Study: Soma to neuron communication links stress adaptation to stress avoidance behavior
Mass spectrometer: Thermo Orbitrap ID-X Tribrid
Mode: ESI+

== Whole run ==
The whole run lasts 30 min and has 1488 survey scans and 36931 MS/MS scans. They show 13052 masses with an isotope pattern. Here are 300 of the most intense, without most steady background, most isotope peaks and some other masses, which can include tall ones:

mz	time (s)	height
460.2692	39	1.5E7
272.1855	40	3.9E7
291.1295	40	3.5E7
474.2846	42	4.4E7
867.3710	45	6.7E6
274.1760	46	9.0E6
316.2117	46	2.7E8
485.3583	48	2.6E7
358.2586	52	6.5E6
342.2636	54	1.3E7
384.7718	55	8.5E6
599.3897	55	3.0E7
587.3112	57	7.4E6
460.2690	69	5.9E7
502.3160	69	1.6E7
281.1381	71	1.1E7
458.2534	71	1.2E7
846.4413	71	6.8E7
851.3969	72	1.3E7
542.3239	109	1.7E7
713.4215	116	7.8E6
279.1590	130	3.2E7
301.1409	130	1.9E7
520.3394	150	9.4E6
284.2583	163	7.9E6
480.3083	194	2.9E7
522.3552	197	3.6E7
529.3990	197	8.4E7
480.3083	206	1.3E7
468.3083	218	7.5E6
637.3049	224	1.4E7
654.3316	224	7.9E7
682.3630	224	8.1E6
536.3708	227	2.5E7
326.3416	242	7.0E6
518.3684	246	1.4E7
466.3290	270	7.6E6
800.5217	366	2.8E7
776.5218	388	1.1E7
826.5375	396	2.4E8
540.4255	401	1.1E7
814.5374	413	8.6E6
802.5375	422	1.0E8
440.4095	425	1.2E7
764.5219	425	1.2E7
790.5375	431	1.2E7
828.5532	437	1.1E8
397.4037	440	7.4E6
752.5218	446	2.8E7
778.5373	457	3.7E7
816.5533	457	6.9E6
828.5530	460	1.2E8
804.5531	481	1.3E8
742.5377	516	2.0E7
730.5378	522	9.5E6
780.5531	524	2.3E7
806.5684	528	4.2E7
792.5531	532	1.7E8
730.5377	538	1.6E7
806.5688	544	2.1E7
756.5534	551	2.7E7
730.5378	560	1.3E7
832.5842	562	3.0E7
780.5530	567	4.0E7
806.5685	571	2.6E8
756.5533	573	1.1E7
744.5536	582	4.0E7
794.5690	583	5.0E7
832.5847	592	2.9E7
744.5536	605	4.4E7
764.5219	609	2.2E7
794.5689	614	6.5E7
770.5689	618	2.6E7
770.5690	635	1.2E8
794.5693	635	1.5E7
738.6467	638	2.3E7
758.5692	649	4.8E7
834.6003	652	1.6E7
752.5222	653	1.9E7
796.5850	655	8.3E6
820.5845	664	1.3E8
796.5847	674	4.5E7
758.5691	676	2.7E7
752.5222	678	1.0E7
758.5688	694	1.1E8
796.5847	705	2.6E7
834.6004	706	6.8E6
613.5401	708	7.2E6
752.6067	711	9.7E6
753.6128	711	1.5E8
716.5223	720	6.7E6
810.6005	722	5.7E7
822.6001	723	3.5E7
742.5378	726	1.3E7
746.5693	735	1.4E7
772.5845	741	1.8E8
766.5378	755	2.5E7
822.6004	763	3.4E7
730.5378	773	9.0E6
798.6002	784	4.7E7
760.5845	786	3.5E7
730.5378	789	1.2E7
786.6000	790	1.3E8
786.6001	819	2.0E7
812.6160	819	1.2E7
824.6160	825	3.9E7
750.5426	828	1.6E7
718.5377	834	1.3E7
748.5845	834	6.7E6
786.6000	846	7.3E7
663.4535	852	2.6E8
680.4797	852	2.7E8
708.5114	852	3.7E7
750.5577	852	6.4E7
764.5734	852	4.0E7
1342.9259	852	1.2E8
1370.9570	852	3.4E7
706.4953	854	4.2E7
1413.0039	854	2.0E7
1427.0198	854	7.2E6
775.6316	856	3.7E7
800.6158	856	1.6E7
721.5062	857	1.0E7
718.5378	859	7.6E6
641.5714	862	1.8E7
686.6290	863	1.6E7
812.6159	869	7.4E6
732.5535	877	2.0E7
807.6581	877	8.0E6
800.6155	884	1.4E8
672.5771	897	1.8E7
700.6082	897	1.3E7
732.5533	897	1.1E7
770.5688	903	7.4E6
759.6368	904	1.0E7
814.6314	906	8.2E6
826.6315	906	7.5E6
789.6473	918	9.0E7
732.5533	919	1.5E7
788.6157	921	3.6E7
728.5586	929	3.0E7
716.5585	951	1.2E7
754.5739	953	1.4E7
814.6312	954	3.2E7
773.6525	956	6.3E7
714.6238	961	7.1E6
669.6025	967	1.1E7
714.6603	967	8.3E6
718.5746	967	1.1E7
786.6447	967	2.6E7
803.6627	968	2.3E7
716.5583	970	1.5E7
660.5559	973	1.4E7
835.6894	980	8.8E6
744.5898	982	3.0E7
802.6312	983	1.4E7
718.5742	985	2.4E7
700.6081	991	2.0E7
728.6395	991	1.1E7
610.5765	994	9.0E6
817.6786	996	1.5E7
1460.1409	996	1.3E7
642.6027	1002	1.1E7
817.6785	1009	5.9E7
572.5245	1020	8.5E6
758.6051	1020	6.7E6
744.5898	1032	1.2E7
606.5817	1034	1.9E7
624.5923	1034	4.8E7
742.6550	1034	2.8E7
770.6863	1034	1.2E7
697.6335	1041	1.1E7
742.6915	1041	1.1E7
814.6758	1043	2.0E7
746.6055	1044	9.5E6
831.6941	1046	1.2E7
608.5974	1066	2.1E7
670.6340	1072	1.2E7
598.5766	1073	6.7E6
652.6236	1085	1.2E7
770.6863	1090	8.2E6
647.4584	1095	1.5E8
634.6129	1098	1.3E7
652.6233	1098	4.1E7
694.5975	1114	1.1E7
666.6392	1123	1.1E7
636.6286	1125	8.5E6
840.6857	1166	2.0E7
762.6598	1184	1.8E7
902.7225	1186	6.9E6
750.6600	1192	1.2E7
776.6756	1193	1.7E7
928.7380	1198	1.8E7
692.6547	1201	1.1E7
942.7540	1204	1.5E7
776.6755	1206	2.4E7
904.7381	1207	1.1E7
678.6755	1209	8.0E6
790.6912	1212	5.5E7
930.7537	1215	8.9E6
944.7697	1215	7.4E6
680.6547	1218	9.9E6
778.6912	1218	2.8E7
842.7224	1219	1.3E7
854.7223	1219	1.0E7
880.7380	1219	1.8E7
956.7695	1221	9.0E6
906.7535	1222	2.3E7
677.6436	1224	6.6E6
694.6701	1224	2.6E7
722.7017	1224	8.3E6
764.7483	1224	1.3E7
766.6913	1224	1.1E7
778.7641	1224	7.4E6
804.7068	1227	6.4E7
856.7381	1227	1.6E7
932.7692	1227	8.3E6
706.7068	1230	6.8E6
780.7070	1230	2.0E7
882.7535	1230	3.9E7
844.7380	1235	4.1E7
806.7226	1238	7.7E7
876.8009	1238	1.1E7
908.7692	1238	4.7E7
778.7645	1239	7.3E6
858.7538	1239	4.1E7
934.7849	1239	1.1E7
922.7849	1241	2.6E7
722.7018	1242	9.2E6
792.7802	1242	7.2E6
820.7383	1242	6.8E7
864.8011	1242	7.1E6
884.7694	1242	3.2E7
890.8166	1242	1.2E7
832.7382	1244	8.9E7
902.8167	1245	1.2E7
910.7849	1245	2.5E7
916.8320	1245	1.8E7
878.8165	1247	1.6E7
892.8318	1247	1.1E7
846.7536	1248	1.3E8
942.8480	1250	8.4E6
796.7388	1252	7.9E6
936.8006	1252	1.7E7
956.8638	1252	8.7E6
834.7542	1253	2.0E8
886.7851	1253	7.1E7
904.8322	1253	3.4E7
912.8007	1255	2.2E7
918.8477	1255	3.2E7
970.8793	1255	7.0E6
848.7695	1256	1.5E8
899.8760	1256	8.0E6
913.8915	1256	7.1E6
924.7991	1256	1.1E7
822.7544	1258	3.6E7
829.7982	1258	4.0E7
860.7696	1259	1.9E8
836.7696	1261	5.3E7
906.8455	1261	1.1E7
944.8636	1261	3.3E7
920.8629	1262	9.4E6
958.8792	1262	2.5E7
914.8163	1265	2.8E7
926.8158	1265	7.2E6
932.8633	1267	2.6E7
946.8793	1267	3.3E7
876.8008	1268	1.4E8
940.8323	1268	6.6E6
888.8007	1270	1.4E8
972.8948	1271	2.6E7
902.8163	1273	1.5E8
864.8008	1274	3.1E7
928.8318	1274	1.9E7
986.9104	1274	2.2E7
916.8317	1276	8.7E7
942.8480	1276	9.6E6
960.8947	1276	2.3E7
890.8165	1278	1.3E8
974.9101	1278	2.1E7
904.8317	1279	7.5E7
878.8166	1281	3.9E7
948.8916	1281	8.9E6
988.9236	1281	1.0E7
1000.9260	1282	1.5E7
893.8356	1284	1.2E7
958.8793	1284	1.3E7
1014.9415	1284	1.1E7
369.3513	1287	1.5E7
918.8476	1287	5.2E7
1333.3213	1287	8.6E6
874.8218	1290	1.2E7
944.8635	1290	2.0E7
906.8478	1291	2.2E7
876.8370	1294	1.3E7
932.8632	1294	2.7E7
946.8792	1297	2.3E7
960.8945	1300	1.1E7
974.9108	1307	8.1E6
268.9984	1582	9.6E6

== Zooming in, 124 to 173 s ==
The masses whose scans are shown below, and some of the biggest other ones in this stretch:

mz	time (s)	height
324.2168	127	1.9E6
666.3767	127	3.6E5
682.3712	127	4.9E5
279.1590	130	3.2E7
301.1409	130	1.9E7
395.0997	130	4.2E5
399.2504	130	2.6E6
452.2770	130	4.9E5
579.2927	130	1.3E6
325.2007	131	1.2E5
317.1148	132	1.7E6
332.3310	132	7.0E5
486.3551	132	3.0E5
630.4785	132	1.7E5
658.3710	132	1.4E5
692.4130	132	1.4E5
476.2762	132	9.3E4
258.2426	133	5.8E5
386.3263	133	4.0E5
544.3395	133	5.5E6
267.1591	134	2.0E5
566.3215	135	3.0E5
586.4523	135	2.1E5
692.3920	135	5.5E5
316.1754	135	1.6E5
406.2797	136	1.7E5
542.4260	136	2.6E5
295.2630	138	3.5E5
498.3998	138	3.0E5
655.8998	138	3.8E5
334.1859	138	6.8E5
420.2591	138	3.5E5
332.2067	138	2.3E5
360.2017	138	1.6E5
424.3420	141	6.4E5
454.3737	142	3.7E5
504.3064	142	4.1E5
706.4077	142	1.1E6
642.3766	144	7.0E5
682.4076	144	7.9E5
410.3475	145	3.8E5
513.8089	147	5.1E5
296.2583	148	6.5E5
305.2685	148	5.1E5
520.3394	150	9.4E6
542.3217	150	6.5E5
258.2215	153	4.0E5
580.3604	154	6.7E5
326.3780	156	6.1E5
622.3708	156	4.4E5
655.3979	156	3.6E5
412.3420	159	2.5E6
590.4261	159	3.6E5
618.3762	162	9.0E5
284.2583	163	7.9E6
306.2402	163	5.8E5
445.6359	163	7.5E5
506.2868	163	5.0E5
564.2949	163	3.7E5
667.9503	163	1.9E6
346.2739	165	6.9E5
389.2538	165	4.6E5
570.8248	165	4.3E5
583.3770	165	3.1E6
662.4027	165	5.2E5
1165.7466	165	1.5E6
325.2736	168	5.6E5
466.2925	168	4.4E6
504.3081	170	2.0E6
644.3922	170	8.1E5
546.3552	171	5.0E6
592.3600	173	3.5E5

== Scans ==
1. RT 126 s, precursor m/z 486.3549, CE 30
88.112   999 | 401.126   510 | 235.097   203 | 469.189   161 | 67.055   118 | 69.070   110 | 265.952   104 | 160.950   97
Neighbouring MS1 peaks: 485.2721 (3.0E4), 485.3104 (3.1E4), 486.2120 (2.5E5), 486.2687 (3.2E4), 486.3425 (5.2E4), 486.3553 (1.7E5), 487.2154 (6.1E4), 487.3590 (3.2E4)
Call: By mass alone: 88.112 C5H14N+, 69.070 C5H9+. No formula scored well. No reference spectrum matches. The spectrum may be mixed.

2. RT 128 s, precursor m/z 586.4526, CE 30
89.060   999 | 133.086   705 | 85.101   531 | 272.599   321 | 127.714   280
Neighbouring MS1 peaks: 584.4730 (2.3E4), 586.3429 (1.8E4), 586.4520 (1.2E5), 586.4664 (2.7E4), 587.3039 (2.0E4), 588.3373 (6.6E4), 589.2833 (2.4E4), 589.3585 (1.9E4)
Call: Tentative composition C29H64NO10+. (p = 0.62).
Peaks: 85.101: C6H13+; 89.060: C4H9O2+; 133.086: C6H13O3+

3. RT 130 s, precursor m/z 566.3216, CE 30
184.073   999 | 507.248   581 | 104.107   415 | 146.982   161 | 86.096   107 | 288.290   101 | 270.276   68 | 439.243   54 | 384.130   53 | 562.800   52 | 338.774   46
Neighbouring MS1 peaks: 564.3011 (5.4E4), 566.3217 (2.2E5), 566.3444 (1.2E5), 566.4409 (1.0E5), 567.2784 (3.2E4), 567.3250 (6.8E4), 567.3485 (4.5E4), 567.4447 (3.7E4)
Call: Composition C28H50NNaO7P+; not identified further. (p = 0.98). Class: Glycerophospholipids.
Peaks: 86.096: C5H12N+; 104.107: C5H14NO+; 146.982: C2H5NaO4P+; 507.248: C25H41NaO7P+ (C3H9N lost)

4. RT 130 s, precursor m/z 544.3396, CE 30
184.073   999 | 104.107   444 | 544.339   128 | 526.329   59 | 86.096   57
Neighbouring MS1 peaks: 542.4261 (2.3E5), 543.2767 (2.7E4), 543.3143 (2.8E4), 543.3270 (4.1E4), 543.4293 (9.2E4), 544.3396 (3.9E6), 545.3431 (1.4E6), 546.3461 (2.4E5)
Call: Level 3: LPC 20:4 | C28H50NO7P | [M+H]+.
Peaks: 86.096: C5H12N+; 104.107: C5H14NO+; 184.073: C5H15NO4P+; 526.329: C28H49NO6P+ (H2O lost); 544.339: C28H51NO7P+ precursor

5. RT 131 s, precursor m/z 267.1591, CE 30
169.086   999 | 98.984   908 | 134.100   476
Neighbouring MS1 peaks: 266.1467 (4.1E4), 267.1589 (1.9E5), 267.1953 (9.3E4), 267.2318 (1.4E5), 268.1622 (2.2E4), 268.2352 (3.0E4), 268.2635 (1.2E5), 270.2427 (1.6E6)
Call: Composition C15H23O4+; not identified further. A better scan would help confirm this. The spectrum may be mixed.

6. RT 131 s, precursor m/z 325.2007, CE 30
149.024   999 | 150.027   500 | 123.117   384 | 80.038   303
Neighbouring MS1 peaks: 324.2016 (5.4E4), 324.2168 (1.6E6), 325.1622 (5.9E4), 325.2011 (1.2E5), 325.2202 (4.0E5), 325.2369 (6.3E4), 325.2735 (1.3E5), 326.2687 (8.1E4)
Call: Composition C18H29O5+; not identified further. A better scan would help confirm this. (p = 0.92) The spectrum may be mixed.
Peaks: 123.117: C9H15+; 149.024: C8H5O3+

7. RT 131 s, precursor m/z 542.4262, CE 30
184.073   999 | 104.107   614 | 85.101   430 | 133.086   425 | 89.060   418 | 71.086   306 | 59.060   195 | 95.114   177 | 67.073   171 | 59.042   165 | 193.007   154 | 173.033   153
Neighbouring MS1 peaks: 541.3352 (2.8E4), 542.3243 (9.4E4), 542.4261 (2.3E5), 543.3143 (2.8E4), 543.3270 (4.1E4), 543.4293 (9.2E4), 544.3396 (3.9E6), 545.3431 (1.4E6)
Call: By mass alone: 133.086 C6H13O3+, 104.107 C5H14NO+, 89.060 C4H9O2+, 85.101 C6H13+, 71.086 C5H11+, 59.060 C2H7N2+. Possible markers: 133.086 (polyethylene glycol unit), 104.107 (choline), 89.060 (polyethylene glycol unit). No formula scored well. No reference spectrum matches.

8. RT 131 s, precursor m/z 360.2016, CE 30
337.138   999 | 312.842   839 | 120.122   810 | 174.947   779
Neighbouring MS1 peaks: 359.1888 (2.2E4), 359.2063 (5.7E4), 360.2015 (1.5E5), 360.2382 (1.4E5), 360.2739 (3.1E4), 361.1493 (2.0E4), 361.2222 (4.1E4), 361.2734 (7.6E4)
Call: Tentative composition C17H30NO7+. A better scan would help confirm this. Some main peaks are unassigned, so the spectrum may be mixed. The spectrum may be mixed.

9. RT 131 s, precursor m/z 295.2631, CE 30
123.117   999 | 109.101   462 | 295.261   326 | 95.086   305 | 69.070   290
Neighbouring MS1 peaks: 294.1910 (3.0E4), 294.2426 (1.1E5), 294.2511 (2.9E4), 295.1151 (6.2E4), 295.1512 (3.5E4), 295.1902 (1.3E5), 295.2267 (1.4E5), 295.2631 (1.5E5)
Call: C19H35O2+; most likely C19H34O2 as [M+H]+. No structure assigned. (p = 0.71) The spectrum may be mixed.
Peaks: 69.070: C5H9+; 95.086: C7H11+; 109.101: C8H13+; 123.117: C9H15+; 295.261: C19H35O2+ precursor

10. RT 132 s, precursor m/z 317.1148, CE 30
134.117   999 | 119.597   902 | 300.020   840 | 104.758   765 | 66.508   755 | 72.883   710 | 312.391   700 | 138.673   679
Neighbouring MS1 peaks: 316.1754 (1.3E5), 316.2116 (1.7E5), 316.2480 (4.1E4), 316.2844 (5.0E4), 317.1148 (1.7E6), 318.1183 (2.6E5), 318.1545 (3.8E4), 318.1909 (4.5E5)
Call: Composition C16H22KO4+; not identified further. Another ion of the same compound would help confirm this. Some main peaks are unassigned, so the spectrum may be mixed.

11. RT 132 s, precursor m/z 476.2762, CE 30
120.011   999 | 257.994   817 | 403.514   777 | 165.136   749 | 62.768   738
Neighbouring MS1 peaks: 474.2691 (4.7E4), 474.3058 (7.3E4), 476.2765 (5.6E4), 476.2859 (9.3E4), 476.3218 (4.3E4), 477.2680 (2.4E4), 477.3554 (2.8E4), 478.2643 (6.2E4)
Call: Tentative composition C23H43NO7P+. A better scan would help confirm this. Some main peaks are unassigned, so the spectrum may be mixed. The spectrum may be mixed.

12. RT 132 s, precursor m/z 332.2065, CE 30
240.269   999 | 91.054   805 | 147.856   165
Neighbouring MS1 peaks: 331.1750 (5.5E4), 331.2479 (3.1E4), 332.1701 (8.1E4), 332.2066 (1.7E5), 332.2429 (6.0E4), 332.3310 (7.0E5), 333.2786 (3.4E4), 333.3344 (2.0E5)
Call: Tentative composition C16H30NO6+. A better scan would help confirm this. The spectrum may be mixed.

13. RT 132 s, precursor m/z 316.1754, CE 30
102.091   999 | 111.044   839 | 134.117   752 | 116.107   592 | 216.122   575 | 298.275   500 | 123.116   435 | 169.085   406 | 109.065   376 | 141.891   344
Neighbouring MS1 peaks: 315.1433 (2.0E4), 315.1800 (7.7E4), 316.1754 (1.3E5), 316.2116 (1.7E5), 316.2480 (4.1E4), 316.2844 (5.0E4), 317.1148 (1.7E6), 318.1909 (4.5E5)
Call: Tentative composition C15H26NO6+. (p = 0.84) The spectrum may be mixed.
Peaks: 109.065: C7H9O+; 111.044: C6H7O2+; 123.116: C9H15+; 169.085: C9H13O3+; 216.122: C10H18NO4+

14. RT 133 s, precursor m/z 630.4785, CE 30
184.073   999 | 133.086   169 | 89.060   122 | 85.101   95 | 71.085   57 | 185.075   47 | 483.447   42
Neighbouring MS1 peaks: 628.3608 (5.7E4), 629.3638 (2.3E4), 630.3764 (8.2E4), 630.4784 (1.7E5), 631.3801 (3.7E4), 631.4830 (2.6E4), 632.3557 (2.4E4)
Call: By mass alone: 133.086 C6H13O3+, 89.060 C4H9O2+, 85.101 C6H13+, 71.085 C5H11+. Possible markers: 133.086 (polyethylene glycol unit). No formula scored well. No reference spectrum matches.

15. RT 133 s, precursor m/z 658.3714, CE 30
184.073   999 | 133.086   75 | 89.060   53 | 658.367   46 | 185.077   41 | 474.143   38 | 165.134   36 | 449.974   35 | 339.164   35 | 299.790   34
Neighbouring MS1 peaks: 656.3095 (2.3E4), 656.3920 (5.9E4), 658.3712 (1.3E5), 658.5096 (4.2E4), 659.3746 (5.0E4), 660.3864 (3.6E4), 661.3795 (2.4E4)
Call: By mass alone: 133.086 C6H13O3+, 89.060 C4H9O2+. No formula scored well. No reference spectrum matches.

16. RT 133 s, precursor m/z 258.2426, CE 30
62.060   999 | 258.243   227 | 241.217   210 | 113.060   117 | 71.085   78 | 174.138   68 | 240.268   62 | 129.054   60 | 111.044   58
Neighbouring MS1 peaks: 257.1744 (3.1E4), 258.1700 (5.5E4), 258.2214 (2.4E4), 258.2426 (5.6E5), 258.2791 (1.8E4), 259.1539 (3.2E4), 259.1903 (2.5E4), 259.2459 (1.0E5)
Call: Level 3: NAE 13:0 | C15H31NO2 | [M+H]+.
Peaks: 62.060: C2H8NO+; 71.085: C5H11+; 113.060: C6H9O2+; 241.217: C15H29O2+ (NH3 lost); 258.243: C15H32NO2+ precursor

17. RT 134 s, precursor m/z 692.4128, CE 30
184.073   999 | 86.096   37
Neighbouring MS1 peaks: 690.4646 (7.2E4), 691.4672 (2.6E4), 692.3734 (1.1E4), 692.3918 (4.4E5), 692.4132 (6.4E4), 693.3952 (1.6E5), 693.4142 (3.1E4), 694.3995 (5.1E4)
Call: Tentatively the lipid PC 26:3;O3 (C34H62NO11P, [M+H]+). (p = 0.56) The spectrum may be mixed.
Peaks: 184.073: C5H15NO4P+

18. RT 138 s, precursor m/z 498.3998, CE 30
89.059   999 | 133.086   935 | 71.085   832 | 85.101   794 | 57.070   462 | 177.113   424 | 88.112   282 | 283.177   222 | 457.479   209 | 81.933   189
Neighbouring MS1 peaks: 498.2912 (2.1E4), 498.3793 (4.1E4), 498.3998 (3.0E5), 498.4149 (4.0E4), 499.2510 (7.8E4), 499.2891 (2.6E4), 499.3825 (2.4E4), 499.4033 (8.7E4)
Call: Composition C25H56NO8+; not identified further. (p = 1.00). Class: Organooxygen compounds.
Peaks: 57.070: C4H9+; 71.085: C5H11+; 85.101: C6H13+; 89.059: C4H9O2+; 133.086: C6H13O3+

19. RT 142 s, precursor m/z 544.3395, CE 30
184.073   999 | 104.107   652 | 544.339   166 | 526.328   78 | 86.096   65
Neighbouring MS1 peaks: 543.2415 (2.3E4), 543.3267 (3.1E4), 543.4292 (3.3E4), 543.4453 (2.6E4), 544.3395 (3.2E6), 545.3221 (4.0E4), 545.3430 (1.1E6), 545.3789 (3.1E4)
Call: LPC 20:4, C28H50NO7P, [M+H]+; lysophosphatidylcholine by its class-specific fragments.
Peaks: 86.096: C5H12N+; 104.107: C5H14NO+; 184.073: C5H15NO4P+; 526.328: C28H49NO6P+ (H2O lost); 544.339: C28H51NO7P+ precursor

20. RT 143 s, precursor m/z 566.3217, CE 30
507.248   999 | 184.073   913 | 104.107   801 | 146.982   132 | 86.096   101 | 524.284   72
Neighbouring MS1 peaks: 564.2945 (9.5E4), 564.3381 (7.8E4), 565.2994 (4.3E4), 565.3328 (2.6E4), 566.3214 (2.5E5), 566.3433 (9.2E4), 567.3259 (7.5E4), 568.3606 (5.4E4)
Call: This mass peaks at the same time as that of scan 4, and together they fit one molecule, C28H50NO7P, as [M+H]+ there and [M+Na]+ here. The ion is then C28H50NNaO7P+.
Peaks: 86.096: C5H12N+; 104.107: C5H14NO+; 146.982: C2H5NaO4P+; 507.248: C25H41NaO7P+ (C3H9N lost)

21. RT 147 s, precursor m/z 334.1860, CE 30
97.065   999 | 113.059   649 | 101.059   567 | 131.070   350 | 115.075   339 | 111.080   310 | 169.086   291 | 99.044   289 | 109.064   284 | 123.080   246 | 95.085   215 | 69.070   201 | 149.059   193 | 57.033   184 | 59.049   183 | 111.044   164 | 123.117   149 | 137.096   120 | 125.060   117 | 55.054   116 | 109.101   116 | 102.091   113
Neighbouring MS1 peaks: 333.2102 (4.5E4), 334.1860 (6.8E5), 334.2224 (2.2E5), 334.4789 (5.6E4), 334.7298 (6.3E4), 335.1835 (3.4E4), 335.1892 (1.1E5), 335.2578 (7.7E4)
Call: Composition C15H28NO7+; not identified further. (p = 0.98).
Peaks: 55.054: C4H7+; 57.033: C3H5O+; 59.049: C3H7O+; 69.070: C5H9+; 95.085: C7H11+; 97.065: C6H9O+; 99.044: C5H7O2+; 101.059: C5H9O2+; 109.064: C7H9O+; 109.101: C8H13+; 111.044: C6H7O2+; 111.080: C7H11O+; 113.059: C6H9O2+; 115.075: C6H11O2+; 123.080: C8H11O+; 123.117: C9H15+; 125.060: C7H9O2+; 131.070: C6H11O3+; 137.096: C9H13O+; 149.059: C9H9O2+; 169.086: C9H13O3+

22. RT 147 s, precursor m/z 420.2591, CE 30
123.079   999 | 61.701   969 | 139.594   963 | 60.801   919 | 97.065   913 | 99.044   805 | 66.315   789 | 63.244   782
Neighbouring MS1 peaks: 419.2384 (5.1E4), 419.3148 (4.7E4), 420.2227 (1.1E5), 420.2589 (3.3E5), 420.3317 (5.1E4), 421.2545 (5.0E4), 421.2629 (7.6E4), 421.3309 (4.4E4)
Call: Tentative composition C20H38NO8+. Some main peaks are unassigned, so the spectrum may be mixed.

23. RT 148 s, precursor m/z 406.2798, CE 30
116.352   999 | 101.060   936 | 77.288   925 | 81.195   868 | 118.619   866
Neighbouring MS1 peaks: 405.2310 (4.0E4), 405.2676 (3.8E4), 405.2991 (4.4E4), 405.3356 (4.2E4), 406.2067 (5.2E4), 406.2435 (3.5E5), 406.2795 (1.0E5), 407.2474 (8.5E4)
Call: Tentative composition C20H40NO7+. A better scan would help confirm this. Some main peaks are unassigned, so the spectrum may be mixed. The spectrum may be mixed.

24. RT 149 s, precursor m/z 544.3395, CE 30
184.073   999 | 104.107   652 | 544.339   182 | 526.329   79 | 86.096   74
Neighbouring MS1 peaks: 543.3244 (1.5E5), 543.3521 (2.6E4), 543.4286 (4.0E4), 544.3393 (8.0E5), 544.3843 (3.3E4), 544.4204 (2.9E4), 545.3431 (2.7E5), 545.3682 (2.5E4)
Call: Level 3: LPC 20:4 | C28H50NO7P | [M+H]+.
Peaks: 86.096: C5H12N+; 104.107: C5H14NO+; 184.073: C5H15NO4P+; 526.329: C28H49NO6P+ (H2O lost); 544.339: C28H51NO7P+ precursor

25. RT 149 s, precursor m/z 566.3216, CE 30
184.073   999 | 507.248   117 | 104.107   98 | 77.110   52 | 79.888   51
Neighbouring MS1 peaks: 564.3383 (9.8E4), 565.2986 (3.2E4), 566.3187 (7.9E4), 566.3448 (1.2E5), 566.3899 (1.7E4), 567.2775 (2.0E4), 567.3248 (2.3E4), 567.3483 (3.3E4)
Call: This mass peaks at the same time as that of scan 4, and together they fit one molecule, C28H50NO7P, as [M+H]+ there and [M+Na]+ here. The ion is then C28H50NNaO7P+.
Peaks: 104.107: C5H14NO+; 507.248: C25H41NaO7P+ (C3H9N lost)

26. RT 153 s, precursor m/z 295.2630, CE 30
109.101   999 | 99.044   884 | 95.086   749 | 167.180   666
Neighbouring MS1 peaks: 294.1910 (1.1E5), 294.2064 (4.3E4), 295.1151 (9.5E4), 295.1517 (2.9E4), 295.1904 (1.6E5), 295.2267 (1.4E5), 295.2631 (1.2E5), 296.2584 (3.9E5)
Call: Composition C19H35O2+; not identified further. (p = 0.97).
Peaks: 95.086: C7H11+; 99.044: C5H7O2+; 109.101: C8H13+; 167.180: C12H23+

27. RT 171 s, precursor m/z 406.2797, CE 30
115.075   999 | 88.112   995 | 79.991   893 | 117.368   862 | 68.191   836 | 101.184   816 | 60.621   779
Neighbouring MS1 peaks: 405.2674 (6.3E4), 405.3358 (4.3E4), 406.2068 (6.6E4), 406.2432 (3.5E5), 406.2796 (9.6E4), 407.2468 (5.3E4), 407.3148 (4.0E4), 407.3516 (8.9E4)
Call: Tentative composition C20H40NO7+. A better scan would help confirm this. Some main peaks are unassigned, so the spectrum may be mixed. The spectrum may be mixed.

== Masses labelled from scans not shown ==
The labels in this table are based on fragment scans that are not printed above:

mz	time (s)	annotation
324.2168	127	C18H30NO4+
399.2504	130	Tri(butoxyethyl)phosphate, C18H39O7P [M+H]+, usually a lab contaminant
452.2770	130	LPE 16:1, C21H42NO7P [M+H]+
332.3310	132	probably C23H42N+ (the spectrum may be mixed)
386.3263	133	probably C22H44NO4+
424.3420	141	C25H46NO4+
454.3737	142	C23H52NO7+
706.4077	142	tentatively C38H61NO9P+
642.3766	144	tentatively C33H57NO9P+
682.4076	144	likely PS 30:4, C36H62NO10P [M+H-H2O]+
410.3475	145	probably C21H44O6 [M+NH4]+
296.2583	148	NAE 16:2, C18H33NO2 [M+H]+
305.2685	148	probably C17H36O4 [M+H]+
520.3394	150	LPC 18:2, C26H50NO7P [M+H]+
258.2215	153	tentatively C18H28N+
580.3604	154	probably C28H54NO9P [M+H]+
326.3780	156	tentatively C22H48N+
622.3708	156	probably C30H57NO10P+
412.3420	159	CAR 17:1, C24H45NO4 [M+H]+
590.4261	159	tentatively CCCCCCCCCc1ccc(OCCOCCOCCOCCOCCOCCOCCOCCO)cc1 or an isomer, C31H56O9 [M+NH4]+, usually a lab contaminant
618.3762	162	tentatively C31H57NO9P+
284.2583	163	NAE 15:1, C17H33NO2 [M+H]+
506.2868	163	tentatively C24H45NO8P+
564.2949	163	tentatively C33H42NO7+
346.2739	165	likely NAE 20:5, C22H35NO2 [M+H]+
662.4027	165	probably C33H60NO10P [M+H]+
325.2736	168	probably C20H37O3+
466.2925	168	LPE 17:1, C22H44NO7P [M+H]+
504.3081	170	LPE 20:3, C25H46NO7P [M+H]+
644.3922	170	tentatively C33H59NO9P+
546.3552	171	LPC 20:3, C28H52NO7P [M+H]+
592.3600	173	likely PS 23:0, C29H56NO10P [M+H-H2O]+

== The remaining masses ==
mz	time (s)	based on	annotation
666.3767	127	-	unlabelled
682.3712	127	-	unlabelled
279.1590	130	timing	probably [M+H]+ of the molecule that gives 317.1148 (C16H22O4)
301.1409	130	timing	probably [M+Na]+ of the molecule that gives 317.1148 (C16H22O4)
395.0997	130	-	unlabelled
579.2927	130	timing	probably [2M+Na]+ of the molecule that gives 317.1148 (C16H22O4)
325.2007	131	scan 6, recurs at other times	probably C18H29O5+ (the spectrum may be mixed) (perhaps background, or a peak's tail)
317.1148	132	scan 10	probably C16H22KO4+ (the spectrum may be mixed), which with 279.1590, 301.1409 and 579.2927 fits [M+K]+ of C16H22O4
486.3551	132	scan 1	unlabelled
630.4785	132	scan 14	unlabelled
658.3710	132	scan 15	unlabelled
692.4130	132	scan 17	tentatively PC 26:3;O3, C34H62NO11P [M+H]+ (the spectrum may be mixed)
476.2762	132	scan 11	tentatively C23H43NO7P+ (the spectrum may be mixed)
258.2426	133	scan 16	NAE 13:0, C15H31NO2 [M+H]+
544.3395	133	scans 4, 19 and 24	LPC 20:4, C28H50NO7P [M+H]+
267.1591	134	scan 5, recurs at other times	probably C15H23O4+ (the spectrum may be mixed) (perhaps background, or a peak's tail)
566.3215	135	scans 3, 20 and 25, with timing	probably [M+Na]+ of the molecule that gives 544.3395 (LPC 20:4)
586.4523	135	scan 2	tentatively C29H64NO10+
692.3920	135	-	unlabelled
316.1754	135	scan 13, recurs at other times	tentatively C15H26NO6+ (the spectrum may be mixed) (perhaps background, or a peak's tail)
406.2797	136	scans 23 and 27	tentatively C20H40NO7+ (the spectrum may be mixed)
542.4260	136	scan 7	unlabelled
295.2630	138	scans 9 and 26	probably C19H34O2 [M+H]+ (the spectrum may be mixed)
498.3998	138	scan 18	C25H56NO8+
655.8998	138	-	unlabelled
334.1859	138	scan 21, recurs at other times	C15H28NO7+ (perhaps background, or a peak's tail)
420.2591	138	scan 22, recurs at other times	tentatively C20H38NO8+ (the spectrum may be mixed) (perhaps background, or a peak's tail)
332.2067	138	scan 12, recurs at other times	tentatively C16H30NO6+ (the spectrum may be mixed) (perhaps background, or a peak's tail)
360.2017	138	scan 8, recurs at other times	tentatively C17H30NO7+ (the spectrum may be mixed) (perhaps background, or a peak's tail)
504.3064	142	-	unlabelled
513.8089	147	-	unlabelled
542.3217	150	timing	probably [M+Na]+ of the molecule that gives 520.3394 (LPC 18:2)
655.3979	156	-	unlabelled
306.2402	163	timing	probably [M+Na]+ of the molecule that gives 284.2583 (NAE 15:1)
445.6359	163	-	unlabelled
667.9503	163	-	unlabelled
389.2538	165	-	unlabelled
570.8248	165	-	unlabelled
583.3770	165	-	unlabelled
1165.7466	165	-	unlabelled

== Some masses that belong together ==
- At 132 s, 4 masses probably come from one molecule, C16H22O4: 317.1148 [M+K]+, 279.1590 [M+H]+, 301.1409 [M+Na]+ and 579.2927 [2M+Na]+.
- At 133 s, 2 masses probably come from one molecule, LPC 20:4 (C28H50NO7P): 544.3395 [M+H]+ and 566.3215 [M+Na]+.
- At 150 s, 2 masses probably come from one molecule, LPC 18:2 (C26H50NO7P): 520.3394 [M+H]+ and 542.3217 [M+Na]+.
- At 163 s, 2 masses probably come from one molecule, NAE 15:1 (C17H33NO2): 284.2583 [M+H]+ and 306.2402 [M+Na]+.